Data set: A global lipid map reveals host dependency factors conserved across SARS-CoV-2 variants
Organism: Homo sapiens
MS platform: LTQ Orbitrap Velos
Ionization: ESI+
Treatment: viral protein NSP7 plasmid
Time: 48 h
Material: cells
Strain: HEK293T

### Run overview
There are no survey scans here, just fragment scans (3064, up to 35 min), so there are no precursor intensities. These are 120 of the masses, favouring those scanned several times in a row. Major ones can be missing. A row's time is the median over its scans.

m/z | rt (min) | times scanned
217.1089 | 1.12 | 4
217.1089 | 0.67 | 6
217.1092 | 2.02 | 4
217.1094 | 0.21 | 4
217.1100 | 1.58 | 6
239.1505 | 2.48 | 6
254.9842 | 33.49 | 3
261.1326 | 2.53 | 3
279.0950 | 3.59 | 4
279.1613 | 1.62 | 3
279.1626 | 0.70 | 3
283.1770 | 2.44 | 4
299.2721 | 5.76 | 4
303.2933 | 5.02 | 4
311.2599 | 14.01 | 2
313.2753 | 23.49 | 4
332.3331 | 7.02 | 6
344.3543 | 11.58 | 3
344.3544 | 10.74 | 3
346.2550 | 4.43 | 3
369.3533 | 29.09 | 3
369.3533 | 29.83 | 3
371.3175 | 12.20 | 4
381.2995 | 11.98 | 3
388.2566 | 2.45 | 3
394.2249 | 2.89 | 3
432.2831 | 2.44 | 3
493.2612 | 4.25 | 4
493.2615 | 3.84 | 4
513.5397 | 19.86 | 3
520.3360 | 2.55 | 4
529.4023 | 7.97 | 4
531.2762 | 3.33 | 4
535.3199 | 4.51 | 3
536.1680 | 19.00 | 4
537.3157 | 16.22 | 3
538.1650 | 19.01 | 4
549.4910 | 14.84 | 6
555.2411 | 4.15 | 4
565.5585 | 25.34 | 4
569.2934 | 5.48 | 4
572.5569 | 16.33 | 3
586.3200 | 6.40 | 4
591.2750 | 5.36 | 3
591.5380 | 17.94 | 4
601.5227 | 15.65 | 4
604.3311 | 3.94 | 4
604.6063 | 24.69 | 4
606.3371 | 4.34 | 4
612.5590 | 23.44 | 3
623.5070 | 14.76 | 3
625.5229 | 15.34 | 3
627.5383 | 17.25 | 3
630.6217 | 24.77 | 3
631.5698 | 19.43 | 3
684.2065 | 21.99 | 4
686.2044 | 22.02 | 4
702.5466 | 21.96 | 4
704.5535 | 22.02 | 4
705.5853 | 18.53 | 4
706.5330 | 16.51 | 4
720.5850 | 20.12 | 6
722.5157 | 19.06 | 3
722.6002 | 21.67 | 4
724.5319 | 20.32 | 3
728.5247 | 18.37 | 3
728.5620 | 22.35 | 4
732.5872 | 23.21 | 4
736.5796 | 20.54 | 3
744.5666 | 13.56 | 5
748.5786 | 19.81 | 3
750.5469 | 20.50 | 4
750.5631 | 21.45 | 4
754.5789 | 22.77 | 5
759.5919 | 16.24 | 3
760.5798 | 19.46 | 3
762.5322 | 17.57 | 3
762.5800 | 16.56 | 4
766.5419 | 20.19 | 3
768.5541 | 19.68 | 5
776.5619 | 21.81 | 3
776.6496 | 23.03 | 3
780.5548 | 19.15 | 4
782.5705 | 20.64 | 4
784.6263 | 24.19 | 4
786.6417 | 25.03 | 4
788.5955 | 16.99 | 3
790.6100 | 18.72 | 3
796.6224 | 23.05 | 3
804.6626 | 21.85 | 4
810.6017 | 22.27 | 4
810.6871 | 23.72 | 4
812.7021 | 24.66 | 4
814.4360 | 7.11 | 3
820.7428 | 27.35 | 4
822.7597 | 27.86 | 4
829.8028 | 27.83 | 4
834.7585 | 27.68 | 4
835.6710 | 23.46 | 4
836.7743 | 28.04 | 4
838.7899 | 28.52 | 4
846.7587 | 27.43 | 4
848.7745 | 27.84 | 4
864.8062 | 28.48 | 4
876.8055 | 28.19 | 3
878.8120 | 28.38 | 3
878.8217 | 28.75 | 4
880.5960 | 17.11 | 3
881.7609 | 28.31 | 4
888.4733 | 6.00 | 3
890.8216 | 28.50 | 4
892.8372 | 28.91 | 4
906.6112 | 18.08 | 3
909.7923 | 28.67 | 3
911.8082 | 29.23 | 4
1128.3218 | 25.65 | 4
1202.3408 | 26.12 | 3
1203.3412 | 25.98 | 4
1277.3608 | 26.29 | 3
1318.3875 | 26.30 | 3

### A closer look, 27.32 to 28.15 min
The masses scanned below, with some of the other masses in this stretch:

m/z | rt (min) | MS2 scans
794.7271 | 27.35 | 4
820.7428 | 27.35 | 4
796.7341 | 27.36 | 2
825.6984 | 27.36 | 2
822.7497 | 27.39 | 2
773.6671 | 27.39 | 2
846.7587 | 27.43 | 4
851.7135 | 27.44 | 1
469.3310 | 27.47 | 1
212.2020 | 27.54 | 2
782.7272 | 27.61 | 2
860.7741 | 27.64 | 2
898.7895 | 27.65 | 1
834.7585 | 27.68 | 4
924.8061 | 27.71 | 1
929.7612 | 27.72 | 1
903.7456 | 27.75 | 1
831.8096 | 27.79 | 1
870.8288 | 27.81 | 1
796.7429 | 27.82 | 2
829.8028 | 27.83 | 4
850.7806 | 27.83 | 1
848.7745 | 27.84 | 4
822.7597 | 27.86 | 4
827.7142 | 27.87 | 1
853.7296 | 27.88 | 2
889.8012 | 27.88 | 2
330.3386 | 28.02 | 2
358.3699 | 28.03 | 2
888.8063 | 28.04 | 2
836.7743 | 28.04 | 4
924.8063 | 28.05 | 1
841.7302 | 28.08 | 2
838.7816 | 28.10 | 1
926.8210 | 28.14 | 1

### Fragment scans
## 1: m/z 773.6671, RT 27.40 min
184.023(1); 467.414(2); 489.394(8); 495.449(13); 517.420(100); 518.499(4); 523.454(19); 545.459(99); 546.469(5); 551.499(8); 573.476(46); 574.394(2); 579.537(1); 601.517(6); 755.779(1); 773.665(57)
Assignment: The ion is C47H90NaO6+.

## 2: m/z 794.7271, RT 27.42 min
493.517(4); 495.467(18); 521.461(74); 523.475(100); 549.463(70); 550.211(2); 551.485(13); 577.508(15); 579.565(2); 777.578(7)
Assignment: C49H96NO6+; most likely C49H92O6 as [M+NH4]+. No structure assigned.
Peaks: m/z 577.508 C36H67NO4+•; m/z 523.475 C33H63O4+; m/z 521.461 C33H61O4+

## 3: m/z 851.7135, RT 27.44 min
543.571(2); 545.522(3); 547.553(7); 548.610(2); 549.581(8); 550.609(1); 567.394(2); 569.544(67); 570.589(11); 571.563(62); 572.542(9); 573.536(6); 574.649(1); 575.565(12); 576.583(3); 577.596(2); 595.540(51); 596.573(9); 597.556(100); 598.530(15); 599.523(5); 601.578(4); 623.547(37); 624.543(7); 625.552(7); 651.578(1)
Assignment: The ion is C53H96NaO6+. This scan alone may not settle the call.

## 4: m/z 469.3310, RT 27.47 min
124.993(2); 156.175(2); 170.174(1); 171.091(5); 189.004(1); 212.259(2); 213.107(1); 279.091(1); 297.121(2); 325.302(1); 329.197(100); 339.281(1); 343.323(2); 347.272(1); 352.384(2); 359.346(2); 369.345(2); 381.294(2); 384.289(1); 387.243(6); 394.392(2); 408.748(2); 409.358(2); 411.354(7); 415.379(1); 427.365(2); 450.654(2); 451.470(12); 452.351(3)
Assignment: Ion formula probably C28H46NaO4+. This scan alone may not settle the call. Much of the strong signal is not assigned to this ion.

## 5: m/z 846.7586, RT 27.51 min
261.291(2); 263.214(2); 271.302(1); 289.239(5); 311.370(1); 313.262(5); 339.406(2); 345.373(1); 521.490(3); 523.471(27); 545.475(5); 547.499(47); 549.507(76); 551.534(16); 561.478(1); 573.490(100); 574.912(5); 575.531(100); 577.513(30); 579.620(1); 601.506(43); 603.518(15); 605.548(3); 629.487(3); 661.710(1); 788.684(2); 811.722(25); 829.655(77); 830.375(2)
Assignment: The ion is C53H100NO6+.

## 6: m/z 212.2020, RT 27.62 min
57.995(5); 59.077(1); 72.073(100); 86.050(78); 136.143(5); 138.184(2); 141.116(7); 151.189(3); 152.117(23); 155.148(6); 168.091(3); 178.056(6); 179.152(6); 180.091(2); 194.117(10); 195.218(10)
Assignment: Ion formula probably C13H26NO+. Much of the strong signal is not assigned to this ion.

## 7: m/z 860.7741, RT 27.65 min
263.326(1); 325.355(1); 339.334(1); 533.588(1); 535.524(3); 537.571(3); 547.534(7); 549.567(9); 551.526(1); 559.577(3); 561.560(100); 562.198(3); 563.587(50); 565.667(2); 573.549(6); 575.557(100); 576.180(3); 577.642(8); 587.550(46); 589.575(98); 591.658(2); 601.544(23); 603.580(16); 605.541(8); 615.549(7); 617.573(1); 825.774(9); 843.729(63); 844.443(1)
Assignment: The ion is C54H102NO6+. This scan alone may not settle the call.

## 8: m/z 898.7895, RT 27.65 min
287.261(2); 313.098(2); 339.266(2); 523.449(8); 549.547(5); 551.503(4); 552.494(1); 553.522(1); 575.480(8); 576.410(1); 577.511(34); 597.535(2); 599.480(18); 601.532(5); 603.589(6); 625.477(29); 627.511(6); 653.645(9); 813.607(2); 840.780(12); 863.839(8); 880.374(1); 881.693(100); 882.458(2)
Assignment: Ion formula probably C57H104NO6+. Much of the strong signal is not assigned to this ion.

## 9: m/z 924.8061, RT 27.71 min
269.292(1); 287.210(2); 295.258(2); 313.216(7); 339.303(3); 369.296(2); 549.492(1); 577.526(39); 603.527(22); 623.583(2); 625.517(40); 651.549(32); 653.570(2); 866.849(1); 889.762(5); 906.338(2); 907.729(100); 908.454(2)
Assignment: The ion is C59H106NO6+.

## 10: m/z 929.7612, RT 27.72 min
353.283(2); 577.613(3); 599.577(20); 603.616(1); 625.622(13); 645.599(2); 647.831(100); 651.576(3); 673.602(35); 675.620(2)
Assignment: The ion is C59H102NaO6+. This scan alone may not settle the call. Much of the strong signal is not assigned to this ion.

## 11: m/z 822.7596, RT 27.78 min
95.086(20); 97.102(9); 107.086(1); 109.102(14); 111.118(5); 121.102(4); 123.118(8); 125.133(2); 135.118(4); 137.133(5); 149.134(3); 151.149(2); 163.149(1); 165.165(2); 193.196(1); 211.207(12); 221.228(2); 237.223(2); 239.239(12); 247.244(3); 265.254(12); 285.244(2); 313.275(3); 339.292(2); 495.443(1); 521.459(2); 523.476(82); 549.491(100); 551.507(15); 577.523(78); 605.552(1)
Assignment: Level 3: TG 48:1 | C51H96O6 | [M+NH4]+. Only the total of carbons and double bonds is known.
Peaks: m/z 577.523 C37H69O4+; m/z 551.507 C35H67O4+; m/z 549.491 C35H65O4+; m/z 523.476 C33H63O4+; m/z 265.254 C18H33O+; m/z 239.239 C16H31O+; m/z 211.207 C14H27O+; m/z 137.133 C10H17+; m/z 123.118 C9H15+; m/z 121.102 C9H13+; m/z 111.118 C8H15+; m/z 109.102 C8H13+; m/z 97.102 C7H13+; m/z 95.086 C7H11+

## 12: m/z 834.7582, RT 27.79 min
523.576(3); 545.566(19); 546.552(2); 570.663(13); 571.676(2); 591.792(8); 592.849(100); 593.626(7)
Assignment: Ion formula probably C52H100NO6+. This scan alone may not settle the call. Much of the strong signal is not assigned to this ion.

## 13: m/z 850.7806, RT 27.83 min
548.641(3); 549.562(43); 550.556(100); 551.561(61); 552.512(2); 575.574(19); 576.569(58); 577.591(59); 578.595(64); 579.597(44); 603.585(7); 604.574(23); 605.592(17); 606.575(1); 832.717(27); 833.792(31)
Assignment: Ion formula probably C53H102NO6+. The selected precursor is its M+2 isotope peak.

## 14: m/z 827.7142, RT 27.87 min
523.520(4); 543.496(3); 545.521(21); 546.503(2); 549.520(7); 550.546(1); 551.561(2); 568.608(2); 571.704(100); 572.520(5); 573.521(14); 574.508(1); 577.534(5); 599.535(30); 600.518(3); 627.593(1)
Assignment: Comes out with scan 11, and together they fit one molecule, C51H96O6, as [M+NH4]+ there and [M+Na]+ here. That would make the ion C51H96NaO6+.

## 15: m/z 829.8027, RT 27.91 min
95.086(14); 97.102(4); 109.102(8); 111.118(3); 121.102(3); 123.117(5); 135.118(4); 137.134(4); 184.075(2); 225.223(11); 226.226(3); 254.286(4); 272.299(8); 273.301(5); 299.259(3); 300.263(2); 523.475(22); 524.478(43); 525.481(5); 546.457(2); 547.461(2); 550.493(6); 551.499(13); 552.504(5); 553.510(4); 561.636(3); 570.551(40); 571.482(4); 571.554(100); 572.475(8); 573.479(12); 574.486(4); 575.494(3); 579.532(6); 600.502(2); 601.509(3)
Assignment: By mass alone: 109.102 C8H13+, 95.086 C7H11+.

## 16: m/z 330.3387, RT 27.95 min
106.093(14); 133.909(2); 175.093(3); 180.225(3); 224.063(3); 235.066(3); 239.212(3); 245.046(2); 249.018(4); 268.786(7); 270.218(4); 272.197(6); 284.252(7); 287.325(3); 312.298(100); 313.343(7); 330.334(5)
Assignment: Ion formula probably C20H44NO2+. Much of the strong signal is not assigned to this ion.

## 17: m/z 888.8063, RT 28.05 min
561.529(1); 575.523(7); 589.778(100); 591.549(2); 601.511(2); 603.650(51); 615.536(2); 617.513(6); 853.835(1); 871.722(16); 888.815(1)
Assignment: Ion formula probably C56H106NO6+. This scan alone may not settle the call.

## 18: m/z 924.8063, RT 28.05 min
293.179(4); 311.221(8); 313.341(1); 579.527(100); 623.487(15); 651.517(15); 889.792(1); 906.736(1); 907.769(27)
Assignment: The ion is C59H106NO6+. This scan alone may not settle the call.

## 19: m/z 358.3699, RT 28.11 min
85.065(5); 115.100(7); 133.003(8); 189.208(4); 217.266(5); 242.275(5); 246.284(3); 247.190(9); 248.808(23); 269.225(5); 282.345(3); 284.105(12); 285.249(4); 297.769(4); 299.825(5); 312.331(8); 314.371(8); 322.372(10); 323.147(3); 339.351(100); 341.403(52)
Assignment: The ion is C22H48NO2+.
Peaks: m/z 85.065 C5H9O+

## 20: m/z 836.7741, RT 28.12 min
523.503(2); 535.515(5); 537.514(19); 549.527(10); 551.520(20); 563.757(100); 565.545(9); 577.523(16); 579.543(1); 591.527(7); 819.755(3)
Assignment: Ion formula probably C52H102NO6+. Much of the strong signal is not assigned to this ion.

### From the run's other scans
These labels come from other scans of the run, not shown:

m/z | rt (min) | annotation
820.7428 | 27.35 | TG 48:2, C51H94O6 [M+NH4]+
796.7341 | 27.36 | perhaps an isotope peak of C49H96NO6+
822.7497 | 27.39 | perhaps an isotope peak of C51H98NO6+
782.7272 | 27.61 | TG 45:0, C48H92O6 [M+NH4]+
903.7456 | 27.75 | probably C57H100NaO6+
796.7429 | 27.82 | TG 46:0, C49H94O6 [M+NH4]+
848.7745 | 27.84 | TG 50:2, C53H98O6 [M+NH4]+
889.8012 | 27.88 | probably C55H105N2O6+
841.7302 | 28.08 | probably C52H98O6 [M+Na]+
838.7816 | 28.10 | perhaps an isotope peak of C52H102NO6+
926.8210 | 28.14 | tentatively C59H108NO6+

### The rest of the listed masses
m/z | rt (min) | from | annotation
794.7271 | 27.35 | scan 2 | probably C49H92O6 [M+NH4]+
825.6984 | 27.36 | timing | probably [M+Na]+ of the molecule that gives 820.7428 (TG 48:2)
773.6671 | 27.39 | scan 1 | probably C47H90NaO6+
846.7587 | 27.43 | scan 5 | probably C53H100NO6+
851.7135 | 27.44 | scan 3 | probably C53H96NaO6+
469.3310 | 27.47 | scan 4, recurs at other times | tentatively C28H46NaO4+ (the spectrum may be mixed) (perhaps background, or a peak's tail)
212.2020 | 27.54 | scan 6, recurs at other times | tentatively C13H26NO+ (the spectrum may be mixed) (perhaps background, or a peak's tail)
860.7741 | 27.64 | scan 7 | probably C54H102NO6+
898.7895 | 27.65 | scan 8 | tentatively C57H104NO6+ (the spectrum may be mixed)
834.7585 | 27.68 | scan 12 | tentatively C52H100NO6+ (the spectrum may be mixed)
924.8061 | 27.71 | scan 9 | probably C59H106NO6+
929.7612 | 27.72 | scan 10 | probably C59H102NaO6+ (the spectrum may be mixed)
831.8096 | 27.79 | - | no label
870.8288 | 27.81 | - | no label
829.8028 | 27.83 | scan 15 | no label
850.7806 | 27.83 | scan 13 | perhaps an isotope peak of C53H102NO6+
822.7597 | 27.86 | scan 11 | TG 48:1, C51H96O6 [M+NH4]+
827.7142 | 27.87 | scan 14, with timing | probably [M+Na]+ of the molecule that gives 822.7597 (TG 48:1)
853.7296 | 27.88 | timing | probably [M+Na]+ of the molecule that gives 848.7745 (TG 50:2)
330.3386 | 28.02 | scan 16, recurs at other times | tentatively C20H44NO2+ (the spectrum may be mixed) (perhaps background, or a peak's tail)
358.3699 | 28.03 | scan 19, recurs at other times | C22H48NO2+ (perhaps background, or a peak's tail)
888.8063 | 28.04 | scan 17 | tentatively C56H106NO6+
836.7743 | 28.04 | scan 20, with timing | probably [M+NH4]+ of the molecule that gives 841.7302 (C52H98O6)
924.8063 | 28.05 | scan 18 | probably C59H106NO6+

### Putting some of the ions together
- At 27.35 min, 2 masses probably come from one molecule, TG 48:2 (C51H94O6): 820.7428 [M+NH4]+ and 825.6984 [M+Na]+.
- At 27.84 min, 2 masses probably come from one molecule, TG 50:2 (C53H98O6): 848.7745 [M+NH4]+ and 853.7296 [M+Na]+.
- At 27.86 min, 2 masses probably come from one molecule, TG 48:1 (C51H96O6): 822.7597 [M+NH4]+ and 827.7142 [M+Na]+.
- At 28.08 min, 2 masses probably come from one molecule, C52H98O6: 841.7302 [M+Na]+ and 836.7743 [M+NH4]+.